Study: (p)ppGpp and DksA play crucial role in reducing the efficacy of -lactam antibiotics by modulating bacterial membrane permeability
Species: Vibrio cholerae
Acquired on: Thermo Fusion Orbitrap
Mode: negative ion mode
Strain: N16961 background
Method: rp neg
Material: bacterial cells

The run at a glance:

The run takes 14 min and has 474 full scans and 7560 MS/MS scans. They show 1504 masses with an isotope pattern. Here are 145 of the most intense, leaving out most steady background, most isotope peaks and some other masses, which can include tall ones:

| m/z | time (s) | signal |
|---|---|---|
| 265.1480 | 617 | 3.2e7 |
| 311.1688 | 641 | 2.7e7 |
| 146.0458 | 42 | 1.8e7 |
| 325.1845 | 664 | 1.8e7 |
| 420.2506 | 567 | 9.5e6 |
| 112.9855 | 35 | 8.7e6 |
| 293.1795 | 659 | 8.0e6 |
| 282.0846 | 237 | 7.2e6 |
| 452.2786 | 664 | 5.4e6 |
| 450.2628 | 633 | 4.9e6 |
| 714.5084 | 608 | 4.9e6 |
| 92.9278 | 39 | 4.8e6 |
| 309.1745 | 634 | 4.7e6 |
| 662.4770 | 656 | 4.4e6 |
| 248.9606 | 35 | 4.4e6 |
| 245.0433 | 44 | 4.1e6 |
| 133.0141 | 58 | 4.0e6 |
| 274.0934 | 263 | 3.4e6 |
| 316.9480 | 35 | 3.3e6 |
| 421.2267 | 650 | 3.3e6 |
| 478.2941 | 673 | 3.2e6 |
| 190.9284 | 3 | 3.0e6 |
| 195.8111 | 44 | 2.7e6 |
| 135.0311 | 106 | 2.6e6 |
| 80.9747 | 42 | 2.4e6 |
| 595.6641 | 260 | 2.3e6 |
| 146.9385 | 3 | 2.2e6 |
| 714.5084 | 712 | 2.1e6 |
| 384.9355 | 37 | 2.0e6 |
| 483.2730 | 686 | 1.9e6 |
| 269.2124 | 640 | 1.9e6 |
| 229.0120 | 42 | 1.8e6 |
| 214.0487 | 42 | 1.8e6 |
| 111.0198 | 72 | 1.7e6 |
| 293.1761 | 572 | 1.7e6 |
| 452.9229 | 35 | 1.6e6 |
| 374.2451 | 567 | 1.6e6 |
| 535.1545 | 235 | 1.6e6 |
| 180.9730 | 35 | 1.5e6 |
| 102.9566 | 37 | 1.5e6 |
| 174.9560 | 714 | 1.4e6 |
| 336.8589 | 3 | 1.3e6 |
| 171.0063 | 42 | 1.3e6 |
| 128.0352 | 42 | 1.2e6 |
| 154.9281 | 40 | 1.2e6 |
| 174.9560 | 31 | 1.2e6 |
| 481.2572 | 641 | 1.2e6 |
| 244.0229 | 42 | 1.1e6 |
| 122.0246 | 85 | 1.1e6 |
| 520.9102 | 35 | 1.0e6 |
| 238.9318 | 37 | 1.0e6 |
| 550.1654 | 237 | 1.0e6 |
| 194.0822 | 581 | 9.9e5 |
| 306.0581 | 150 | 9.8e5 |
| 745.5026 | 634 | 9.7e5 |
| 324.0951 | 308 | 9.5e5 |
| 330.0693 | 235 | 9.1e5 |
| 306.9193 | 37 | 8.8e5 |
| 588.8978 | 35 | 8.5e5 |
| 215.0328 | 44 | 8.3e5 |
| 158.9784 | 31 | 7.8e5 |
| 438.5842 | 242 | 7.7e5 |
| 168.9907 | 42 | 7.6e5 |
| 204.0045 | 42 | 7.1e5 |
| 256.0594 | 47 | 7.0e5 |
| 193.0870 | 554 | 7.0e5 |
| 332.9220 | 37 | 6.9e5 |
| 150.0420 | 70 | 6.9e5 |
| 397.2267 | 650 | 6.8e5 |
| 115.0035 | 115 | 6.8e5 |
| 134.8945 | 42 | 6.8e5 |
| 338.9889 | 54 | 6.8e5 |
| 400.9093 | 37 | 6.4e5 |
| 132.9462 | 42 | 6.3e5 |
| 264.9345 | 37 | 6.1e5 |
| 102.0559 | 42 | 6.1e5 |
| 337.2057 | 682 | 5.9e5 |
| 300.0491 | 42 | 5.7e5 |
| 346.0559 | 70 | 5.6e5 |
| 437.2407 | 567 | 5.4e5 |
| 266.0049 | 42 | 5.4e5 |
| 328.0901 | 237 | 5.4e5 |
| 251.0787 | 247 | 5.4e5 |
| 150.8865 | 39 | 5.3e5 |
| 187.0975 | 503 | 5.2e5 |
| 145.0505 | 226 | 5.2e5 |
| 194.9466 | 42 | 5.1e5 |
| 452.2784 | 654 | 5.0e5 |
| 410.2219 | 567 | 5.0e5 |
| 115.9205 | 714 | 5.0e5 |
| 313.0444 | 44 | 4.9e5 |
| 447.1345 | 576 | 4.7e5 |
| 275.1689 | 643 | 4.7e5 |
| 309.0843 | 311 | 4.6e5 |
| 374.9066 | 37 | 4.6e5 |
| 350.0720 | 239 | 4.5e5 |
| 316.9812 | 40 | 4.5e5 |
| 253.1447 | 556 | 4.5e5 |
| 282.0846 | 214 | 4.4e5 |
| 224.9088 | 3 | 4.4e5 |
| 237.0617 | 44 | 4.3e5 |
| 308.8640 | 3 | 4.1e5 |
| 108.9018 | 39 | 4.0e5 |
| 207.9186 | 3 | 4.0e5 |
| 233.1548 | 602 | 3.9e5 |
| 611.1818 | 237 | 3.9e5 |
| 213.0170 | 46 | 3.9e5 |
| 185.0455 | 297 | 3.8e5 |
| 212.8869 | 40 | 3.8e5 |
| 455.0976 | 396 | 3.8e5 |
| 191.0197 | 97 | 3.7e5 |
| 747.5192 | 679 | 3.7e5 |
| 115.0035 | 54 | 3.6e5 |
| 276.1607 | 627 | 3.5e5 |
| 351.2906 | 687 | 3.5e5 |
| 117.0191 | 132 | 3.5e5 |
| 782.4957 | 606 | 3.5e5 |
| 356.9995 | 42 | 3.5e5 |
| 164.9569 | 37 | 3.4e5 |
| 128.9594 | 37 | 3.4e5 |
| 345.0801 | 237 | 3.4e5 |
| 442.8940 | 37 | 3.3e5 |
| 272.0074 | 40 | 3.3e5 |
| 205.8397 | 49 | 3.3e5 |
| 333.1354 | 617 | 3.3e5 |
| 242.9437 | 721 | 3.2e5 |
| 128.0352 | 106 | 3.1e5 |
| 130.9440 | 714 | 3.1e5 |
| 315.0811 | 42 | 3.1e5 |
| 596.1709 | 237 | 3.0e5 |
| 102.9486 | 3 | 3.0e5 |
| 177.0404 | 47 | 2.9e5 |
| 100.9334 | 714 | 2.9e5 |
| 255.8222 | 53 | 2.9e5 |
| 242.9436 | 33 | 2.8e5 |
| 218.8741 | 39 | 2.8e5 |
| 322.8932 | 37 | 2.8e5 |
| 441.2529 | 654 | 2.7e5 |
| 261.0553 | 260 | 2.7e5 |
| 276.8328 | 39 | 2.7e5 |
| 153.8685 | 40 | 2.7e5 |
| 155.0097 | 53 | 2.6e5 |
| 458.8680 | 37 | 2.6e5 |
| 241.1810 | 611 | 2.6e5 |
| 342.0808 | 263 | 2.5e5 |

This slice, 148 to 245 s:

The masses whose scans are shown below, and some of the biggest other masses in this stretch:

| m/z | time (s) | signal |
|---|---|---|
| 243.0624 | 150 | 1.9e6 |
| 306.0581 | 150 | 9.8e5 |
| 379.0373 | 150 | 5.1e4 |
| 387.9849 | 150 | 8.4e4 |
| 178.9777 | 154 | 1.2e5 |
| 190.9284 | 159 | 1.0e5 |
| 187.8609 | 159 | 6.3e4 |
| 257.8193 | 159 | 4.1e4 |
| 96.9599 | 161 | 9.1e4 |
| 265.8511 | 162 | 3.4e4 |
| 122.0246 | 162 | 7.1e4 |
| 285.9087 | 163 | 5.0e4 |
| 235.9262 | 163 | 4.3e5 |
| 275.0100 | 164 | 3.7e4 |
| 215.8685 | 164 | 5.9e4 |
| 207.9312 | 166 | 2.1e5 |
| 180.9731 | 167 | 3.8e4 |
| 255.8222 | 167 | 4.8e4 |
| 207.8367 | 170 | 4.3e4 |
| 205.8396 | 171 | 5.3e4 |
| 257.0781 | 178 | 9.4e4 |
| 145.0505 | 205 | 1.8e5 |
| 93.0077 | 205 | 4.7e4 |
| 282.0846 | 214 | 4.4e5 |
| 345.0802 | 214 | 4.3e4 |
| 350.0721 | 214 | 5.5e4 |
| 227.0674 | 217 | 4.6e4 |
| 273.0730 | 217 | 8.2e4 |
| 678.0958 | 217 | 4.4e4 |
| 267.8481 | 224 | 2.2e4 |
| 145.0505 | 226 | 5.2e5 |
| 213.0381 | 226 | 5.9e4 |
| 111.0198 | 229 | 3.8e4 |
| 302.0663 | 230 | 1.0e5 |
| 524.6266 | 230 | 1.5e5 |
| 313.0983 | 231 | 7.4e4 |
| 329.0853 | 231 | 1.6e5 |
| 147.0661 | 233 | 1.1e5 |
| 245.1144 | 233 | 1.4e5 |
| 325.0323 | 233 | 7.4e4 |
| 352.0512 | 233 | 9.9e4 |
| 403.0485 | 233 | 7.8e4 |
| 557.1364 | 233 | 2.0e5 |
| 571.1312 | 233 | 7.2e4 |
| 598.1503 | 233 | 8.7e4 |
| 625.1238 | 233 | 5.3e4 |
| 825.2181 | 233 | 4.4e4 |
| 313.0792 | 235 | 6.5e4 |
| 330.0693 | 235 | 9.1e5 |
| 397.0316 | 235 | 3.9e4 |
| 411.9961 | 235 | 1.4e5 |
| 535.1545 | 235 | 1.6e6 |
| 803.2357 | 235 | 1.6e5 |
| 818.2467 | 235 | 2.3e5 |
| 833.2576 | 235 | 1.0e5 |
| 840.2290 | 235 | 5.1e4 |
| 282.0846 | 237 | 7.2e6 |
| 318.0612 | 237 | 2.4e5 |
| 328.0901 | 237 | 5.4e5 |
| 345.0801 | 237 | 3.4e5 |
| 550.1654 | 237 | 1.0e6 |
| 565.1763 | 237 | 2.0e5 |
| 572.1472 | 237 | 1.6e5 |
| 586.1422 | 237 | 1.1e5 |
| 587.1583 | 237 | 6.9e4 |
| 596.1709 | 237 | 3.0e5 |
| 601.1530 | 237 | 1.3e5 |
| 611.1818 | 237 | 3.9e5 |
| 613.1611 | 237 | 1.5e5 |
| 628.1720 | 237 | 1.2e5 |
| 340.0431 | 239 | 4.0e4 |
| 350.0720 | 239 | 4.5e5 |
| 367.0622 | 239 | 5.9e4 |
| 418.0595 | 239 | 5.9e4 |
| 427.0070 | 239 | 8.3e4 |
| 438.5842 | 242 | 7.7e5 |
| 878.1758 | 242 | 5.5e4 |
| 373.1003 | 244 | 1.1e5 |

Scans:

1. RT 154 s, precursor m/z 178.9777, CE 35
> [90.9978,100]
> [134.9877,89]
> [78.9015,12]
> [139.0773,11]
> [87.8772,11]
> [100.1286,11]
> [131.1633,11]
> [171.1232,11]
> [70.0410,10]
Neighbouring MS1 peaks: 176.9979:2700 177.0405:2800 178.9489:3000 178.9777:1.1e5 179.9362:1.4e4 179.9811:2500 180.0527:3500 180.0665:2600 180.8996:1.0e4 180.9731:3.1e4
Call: Losses from the precursor: CO2 to 134.9877. Formula: undetermined. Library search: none.

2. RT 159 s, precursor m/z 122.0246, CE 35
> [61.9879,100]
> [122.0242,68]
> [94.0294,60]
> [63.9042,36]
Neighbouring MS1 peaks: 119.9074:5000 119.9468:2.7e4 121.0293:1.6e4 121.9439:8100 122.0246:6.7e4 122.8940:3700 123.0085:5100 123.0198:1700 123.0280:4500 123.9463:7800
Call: Ion formula probably C6H4NO2-. A better scan would help confirm this. Much of the strong signal is not assigned to this ion.

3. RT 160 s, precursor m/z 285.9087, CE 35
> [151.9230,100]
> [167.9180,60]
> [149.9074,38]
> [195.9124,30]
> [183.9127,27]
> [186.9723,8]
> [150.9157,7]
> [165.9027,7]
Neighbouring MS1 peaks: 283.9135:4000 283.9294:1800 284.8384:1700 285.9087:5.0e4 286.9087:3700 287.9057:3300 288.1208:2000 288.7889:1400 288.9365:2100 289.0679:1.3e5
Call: Likely inorganic or metal-containing ion.

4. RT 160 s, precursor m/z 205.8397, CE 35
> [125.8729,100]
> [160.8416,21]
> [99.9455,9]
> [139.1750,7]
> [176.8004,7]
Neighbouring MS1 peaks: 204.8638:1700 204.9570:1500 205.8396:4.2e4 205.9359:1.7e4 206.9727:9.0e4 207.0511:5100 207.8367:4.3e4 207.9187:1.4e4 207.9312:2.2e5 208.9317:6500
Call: Likely inorganic or metal-containing ion.

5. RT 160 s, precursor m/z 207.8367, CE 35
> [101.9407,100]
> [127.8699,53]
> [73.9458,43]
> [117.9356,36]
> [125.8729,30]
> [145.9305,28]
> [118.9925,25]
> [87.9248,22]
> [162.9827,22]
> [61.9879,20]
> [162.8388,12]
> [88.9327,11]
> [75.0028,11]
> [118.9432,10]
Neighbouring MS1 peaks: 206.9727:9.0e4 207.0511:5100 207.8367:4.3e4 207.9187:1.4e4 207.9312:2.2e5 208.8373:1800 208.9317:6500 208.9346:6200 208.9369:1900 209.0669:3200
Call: Likely inorganic or metal-containing ion. The spectrum may be mixed.

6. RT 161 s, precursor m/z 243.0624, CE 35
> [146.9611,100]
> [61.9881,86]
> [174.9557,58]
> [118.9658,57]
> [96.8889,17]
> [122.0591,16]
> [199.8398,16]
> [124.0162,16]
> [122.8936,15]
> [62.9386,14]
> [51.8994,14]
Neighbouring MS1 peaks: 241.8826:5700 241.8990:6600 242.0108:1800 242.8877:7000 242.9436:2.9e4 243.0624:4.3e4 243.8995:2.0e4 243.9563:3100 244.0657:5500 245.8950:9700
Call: Ion formula C9H11N2O6-; adduct and structure open. Much of the strong signal is not assigned to this ion.

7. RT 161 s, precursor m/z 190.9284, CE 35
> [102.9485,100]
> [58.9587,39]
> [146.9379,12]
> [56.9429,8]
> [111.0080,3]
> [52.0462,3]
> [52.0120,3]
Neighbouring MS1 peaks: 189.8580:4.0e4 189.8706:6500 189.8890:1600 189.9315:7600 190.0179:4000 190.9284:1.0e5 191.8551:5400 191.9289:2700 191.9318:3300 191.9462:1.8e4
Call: Likely inorganic or metal-containing ion.

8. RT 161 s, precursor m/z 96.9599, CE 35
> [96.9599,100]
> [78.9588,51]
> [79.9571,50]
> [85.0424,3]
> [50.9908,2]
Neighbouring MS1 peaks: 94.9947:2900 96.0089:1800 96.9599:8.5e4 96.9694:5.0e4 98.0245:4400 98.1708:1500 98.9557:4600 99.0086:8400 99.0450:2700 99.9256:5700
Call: Likely inorganic or metal-containing ion. A better scan would help confirm this.

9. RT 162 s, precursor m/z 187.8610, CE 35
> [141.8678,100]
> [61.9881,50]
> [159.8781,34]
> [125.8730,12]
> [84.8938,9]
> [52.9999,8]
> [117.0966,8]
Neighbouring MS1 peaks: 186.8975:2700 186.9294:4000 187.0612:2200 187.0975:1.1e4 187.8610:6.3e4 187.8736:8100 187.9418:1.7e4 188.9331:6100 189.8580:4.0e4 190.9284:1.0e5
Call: Likely inorganic or metal-containing ion.

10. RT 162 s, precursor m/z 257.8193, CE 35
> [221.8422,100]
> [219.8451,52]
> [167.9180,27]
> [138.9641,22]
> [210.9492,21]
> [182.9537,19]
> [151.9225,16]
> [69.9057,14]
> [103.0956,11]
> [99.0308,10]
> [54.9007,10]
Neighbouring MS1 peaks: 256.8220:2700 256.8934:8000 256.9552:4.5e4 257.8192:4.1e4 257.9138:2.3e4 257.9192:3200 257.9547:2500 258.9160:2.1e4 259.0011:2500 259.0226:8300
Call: Likely inorganic or metal-containing ion.

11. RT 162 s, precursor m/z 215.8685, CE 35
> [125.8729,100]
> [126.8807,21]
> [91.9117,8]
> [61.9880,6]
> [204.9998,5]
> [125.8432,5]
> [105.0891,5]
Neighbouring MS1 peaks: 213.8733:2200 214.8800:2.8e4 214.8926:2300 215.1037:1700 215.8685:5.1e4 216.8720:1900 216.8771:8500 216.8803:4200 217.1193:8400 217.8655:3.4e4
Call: Likely inorganic or metal-containing ion.

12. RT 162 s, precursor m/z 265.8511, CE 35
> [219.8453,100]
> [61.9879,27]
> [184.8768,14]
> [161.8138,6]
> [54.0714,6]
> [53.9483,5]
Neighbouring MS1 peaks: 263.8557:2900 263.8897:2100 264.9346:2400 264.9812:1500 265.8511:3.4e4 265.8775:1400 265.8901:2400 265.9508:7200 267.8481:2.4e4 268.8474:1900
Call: Likely inorganic or metal-containing ion.

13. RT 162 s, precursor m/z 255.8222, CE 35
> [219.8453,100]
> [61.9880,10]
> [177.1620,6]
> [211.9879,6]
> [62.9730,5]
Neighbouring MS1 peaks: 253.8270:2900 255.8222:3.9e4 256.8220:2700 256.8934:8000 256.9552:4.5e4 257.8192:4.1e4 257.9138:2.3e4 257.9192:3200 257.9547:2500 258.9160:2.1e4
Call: Likely inorganic or metal-containing ion.

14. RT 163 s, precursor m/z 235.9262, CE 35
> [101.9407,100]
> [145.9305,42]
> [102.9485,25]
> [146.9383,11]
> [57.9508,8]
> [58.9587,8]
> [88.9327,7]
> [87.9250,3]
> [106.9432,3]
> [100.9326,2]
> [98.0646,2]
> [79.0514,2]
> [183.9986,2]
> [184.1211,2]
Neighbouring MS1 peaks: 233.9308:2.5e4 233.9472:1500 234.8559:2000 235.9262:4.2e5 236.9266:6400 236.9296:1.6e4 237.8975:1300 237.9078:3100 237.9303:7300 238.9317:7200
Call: Likely inorganic or metal-containing ion.

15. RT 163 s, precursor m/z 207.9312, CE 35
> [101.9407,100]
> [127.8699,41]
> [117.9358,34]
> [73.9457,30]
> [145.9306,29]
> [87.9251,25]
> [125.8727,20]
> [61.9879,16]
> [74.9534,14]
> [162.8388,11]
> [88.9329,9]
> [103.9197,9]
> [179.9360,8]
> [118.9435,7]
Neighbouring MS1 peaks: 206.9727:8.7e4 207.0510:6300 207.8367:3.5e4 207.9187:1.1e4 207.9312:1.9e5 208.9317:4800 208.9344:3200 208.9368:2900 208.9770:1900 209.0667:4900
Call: Likely inorganic or metal-containing ion.

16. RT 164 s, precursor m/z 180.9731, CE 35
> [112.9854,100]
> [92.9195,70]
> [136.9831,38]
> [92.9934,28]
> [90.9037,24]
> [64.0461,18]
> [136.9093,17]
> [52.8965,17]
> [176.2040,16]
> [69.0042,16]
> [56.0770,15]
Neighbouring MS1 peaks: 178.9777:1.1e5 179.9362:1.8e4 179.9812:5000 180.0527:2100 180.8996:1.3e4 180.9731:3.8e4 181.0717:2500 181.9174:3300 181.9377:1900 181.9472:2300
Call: Ion formula C3HF3NaO4-; adduct and structure open. This ion alone may not settle the call. Much of the strong signal is not assigned to this ion.

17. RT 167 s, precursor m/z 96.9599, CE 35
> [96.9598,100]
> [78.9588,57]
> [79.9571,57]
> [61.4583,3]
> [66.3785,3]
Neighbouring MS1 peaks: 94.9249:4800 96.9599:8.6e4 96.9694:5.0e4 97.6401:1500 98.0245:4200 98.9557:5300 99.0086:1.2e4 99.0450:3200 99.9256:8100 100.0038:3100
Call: Likely inorganic or metal-containing ion. A better scan would help confirm this.

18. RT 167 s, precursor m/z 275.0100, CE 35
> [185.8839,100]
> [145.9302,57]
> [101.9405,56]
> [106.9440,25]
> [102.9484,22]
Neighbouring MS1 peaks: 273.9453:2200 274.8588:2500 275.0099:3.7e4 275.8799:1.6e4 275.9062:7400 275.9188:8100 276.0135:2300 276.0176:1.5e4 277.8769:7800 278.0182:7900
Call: Likely inorganic or metal-containing ion.

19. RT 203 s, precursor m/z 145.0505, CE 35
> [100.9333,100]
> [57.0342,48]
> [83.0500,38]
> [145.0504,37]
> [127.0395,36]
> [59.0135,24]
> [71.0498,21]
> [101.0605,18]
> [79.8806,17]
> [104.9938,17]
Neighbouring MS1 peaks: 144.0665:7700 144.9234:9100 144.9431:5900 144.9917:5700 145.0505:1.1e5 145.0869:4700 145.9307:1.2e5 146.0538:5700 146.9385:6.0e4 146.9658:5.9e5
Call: Ion formula C6H9O4-; adduct and structure open.
Fragment ions:
- m/z 57.0342 C3H5O- loss of C3H4O3
- m/z 59.0135 C2H3O2- loss of C4H6O2
- m/z 71.0498 C4H7O- loss of C2H2O3
- m/z 83.0500 C5H7O- loss of CH2O3
- m/z 101.0605 C5H9O2- loss of CO2
- m/z 127.0395 C6H7O3- loss of H2O
- m/z 145.0504 C6H9O4- (precursor)

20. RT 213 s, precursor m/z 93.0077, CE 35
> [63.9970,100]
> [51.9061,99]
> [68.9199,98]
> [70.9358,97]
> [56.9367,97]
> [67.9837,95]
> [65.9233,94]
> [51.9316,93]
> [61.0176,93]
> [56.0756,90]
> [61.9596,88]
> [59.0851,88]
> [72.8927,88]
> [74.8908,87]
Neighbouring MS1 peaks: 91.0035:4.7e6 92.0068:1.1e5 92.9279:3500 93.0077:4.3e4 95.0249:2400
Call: Likely inorganic or metal-containing ion.

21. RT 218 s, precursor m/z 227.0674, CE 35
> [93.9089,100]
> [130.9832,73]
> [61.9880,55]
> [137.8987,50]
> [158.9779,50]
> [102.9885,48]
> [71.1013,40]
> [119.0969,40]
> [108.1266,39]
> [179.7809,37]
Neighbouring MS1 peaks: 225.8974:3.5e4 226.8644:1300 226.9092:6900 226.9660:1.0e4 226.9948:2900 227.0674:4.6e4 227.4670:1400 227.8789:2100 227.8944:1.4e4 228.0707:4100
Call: Ion formula C9H11N2O5-; adduct and structure open. This ion alone may not settle the call. Much of the strong signal is not assigned to this ion.

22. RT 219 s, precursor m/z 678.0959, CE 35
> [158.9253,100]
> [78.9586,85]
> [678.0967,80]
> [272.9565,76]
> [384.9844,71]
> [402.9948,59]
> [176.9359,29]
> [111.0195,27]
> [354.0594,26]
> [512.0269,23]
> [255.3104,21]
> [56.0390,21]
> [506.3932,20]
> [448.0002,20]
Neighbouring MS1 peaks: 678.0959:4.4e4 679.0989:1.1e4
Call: C20H30N3O19P2-; most likely C20H31N3O19P2 as [M-H]-. No structure assigned. A better scan would help confirm this.
Fragment ions:
- m/z 78.9586 O3P-
- m/z 111.0195 C4H3N2O2-
- m/z 272.9565 C5H7O9P2-
- m/z 354.0594 C11H17NO10P-
- m/z 678.0967 C20H30N3O19P2- (precursor)
Possible structures for C20H31N3O19P2 [M-H]- (probability):
- UDP-N-acetylmuramic acid, CC(=O)NC1C(OP(=O)(O)OP(=O)(O)OCC2OC(n3ccc(=O)[nH]c3=O)C(O)C2O)OC(CO)C(O)C1OC(C)C(=O)O: 0.38
- CC(=O)NC1C(OP(=O)(O)OP(=O)(O)OCC2OC(n3ccc(=O)[nH]c3=O)C(O)C2O)OC(CO)C(O)C1OC(=O)CCO: 0.07
- CC(=O)NC1C(O)OC(CO)C(OP(=O)(OCC2OC(n3ccc(=O)[nH]c3=O)C(O)C2O)OP(=O)(O)O)C1OC(C)C(=O)O: 0.03
- CC(=O)NC1C(O)OC(CO)C(O)C1OC(C)C(=O)OCC1OC(n2ccc(=O)[nH]c2=O)C(O)C1OP(=O)(O)OP(=O)(O)O: 0.03
- none of these: 0.49

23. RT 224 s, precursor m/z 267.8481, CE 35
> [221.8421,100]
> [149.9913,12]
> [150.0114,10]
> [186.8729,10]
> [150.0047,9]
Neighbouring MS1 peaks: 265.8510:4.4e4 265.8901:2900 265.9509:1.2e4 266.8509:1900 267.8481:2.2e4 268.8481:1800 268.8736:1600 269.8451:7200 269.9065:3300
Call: Likely inorganic or metal-containing ion. A better scan would help confirm this.

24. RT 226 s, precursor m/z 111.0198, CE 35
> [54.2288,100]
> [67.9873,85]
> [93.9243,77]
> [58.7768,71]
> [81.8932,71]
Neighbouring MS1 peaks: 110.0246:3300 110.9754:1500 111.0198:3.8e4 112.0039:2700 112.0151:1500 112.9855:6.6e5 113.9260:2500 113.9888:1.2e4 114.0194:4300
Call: Ion formula probably C4H3N2O2-. May be an in-source fragment. Much of the strong signal is not assigned to this ion.

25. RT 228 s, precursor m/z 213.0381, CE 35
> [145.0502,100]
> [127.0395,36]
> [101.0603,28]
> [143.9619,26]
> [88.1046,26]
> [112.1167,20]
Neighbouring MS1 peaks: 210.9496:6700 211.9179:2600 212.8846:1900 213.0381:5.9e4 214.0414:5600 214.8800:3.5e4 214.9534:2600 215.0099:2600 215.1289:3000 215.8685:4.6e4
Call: C7H10NaO6-; most likely C6H10O4 as [M-H+HCOONa]-. No structure assigned. This ion alone may not settle the call.
Fragment ions:
- m/z 101.0603 C5H9O2-
- m/z 127.0395 C6H7O3- loss of CH3NaO3
- m/z 145.0502 C6H9O4- loss of CHNaO2

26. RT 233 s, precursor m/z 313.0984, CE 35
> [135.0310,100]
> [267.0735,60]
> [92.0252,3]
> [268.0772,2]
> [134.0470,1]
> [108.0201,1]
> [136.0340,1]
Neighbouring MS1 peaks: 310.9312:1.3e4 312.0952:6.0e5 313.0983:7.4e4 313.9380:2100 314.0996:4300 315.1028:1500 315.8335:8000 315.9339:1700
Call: Ion formula probably C11H14N5O6-. What was isolated is the M+1 isotope of that ion.

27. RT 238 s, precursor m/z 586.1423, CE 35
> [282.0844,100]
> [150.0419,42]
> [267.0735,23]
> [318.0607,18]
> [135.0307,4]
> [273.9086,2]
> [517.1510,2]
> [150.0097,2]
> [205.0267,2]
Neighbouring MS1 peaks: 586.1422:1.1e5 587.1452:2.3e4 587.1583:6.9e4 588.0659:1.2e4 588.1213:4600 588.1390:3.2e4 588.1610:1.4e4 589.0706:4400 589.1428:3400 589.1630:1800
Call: Formula: undetermined. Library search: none.

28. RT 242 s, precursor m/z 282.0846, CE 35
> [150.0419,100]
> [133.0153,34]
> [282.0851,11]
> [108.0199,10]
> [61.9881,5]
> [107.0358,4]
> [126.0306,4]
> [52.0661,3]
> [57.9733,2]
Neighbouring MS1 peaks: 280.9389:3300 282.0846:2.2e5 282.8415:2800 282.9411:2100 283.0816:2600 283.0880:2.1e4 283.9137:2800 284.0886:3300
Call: C10H13N5O5, seen as [M-H]-. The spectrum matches Guanosine, Nc1nc(=O)c2ncn(C3OC(CO)C(O)C3O)c2[nH]1 (MSI level 2).
Fragment ions:
- m/z 108.0199 C4H2N3O-
- m/z 126.0306 C4H4N3O2-
- m/z 150.0419 C5H4N5O- (piece *n1cnc2c(=O)nc(N)[nH]c21)
- m/z 282.0851 C10H12N5O5- (precursor)

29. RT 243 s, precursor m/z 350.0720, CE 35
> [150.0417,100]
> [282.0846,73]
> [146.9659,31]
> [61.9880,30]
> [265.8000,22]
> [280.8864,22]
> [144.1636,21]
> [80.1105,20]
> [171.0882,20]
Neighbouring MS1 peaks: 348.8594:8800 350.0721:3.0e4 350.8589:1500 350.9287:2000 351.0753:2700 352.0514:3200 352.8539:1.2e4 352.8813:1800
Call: Appears at about the same time as scan 28, and the two masses fit one molecule, C10H13N5O5, as [M-H]- there and [M-H+HCOONa]- here. That would make the ion C11H13N5NaO7-.
Fragment ions:
- m/z 150.0417 C5H4N5O-
- m/z 171.0882 C6H11N4O2-
- m/z 282.0846 C10H12N5O5- loss of CHNaO2

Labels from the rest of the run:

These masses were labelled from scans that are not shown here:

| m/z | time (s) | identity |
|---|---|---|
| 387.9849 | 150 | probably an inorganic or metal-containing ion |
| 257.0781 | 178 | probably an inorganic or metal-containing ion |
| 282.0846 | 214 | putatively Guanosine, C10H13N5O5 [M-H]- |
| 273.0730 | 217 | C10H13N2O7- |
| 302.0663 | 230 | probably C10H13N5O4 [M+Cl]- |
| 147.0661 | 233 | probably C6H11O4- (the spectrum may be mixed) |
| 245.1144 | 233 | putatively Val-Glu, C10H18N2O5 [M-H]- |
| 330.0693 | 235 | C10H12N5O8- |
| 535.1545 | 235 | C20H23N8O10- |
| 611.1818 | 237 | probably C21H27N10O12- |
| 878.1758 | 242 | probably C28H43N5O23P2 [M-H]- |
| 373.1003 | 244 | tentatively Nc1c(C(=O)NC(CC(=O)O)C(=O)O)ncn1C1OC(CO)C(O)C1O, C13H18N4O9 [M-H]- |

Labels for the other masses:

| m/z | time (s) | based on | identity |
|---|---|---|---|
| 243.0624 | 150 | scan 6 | probably C9H11N2O6- (the spectrum may be mixed) |
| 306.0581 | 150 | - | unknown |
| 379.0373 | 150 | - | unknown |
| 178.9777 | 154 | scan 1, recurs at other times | unknown (perhaps background, or a peak's tail) |
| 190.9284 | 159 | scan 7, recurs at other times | probably an inorganic or metal-containing ion (perhaps background, or a peak's tail) |
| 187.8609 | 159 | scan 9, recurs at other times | probably an inorganic or metal-containing ion (perhaps background, or a peak's tail) |
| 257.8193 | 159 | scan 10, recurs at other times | probably an inorganic or metal-containing ion (perhaps background, or a peak's tail) |
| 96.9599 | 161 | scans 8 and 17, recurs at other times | probably an inorganic or metal-containing ion (perhaps background, or a peak's tail) |
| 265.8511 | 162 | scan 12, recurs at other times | probably an inorganic or metal-containing ion (perhaps background, or a peak's tail) |
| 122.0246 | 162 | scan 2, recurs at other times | tentatively C6H4NO2- (the spectrum may be mixed) (perhaps background, or a peak's tail) |
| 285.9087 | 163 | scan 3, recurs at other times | probably an inorganic or metal-containing ion (perhaps background, or a peak's tail) |
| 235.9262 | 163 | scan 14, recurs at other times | probably an inorganic or metal-containing ion (perhaps background, or a peak's tail) |
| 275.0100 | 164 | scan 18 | probably an inorganic or metal-containing ion |
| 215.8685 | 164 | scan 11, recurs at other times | probably an inorganic or metal-containing ion (perhaps background, or a peak's tail) |
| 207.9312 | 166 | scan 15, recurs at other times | probably an inorganic or metal-containing ion (perhaps background, or a peak's tail) |
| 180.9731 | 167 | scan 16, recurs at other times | probably C3HF3NaO4- (the spectrum may be mixed) (perhaps background, or a peak's tail) |
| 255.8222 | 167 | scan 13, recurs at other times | probably an inorganic or metal-containing ion (perhaps background, or a peak's tail) |
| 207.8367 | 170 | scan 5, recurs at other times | probably an inorganic or metal-containing ion (perhaps background, or a peak's tail) |
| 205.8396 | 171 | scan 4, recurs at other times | probably an inorganic or metal-containing ion (perhaps background, or a peak's tail) |
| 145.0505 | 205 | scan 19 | C6H9O4- |
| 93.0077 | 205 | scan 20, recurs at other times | probably an inorganic or metal-containing ion (perhaps background, or a peak's tail) |
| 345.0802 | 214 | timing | probably [M+NO3]- of the molecule that gives 282.0846 (putatively Guanosine) |
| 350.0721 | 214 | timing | probably [M-H+HCOONa]- of the molecule that gives 282.0846 (putatively Guanosine) |
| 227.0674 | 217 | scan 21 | probably C9H11N2O5- (the spectrum may be mixed) |
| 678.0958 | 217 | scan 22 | probably C20H31N3O19P2 [M-H]- |
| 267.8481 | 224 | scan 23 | probably an inorganic or metal-containing ion |
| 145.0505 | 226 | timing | probably [M-H]- of the molecule that gives 213.0381 (C6H10O4) |
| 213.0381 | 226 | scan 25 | probably C6H10O4 [M-H+HCOONa]- |
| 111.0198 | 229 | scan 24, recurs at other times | tentatively C4H3N2O2- (the spectrum may be mixed) (perhaps background, or a peak's tail) |
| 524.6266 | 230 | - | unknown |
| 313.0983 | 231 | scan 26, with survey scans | probably an isotope peak of 312.0952 |
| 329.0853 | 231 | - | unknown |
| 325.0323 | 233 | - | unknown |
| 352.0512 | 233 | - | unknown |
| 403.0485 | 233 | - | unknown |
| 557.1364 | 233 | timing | probably [M+Na-2H]- of the molecule that gives 535.1545 (C20H24N8O10) |
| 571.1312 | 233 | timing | probably [M+Cl]- of the molecule that gives 535.1545 (C20H24N8O10) |
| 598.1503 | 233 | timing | probably [M+NO3]- of the molecule that gives 535.1545 (C20H24N8O10) |
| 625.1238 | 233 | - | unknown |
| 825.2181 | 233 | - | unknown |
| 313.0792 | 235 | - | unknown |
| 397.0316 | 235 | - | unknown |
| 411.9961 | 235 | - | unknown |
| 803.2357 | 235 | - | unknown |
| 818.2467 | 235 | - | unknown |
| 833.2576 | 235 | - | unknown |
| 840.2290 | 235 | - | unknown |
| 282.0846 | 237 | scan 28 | putatively Guanosine, C10H13N5O5 [M-H]- |
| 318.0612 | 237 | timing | probably [M+Cl]- of the molecule that gives 282.0846 (putatively Guanosine) |
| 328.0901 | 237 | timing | probably [M+HCOO]- of the molecule that gives 282.0846 (putatively Guanosine) |
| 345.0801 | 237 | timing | probably [M+NO3]- of the molecule that gives 282.0846 (putatively Guanosine) |
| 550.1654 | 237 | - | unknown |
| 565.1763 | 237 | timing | probably [2M-H]- of the molecule that gives 282.0846 (putatively Guanosine) |
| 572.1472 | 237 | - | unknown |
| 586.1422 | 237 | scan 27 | unknown |
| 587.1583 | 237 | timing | probably [2M+Na-2H]- of the molecule that gives 282.0846 (putatively Guanosine) |
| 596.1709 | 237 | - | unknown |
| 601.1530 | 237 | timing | probably [M+Cl]- of the molecule that gives 611.1818 (C20H26N10O10) |
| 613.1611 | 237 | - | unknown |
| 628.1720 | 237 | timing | probably [M+NO3]- of the molecule that gives 611.1818 (C20H26N10O10) |
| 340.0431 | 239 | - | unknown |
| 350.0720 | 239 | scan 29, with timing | probably [M-H+HCOONa]- of the molecule that gives 282.0846 (putatively Guanosine) |
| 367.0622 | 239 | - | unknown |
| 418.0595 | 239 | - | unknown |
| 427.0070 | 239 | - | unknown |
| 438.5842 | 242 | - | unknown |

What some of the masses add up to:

- At 214 s, 3 masses probably come from one molecule, putatively Guanosine (C10H13N5O5): 282.0846 [M-H]-, 345.0802 [M+NO3]- and 350.0721 [M-H+HCOONa]-.
- At 226 s, 2 masses probably come from one molecule, C6H10O4: 213.0381 [M-H+HCOONa]- and 145.0505 [M-H]-.
- At 235 s, 4 masses probably come from one molecule, C20H24N8O10: 535.1545 [M-H]-, 571.1312 [M+Cl]-, 598.1503 [M+NO3]- and 557.1364 [M+Na-2H]-.
- At 237 s, 7 masses probably come from one molecule, putatively Guanosine (C10H13N5O5): 282.0846 [M-H]-, 328.0901 [M+HCOO]-, 318.0612 [M+Cl]-, 345.0801 [M+NO3]-, 350.0720 [M-H+HCOONa]-, 565.1763 [2M-H]- and 587.1583 [2M+Na-2H]-.
- At 237 s, 3 masses probably come from one molecule, C20H26N10O10: 611.1818 [M+HCOO]-, 601.1530 [M+Cl]- and 628.1720 [M+NO3]-.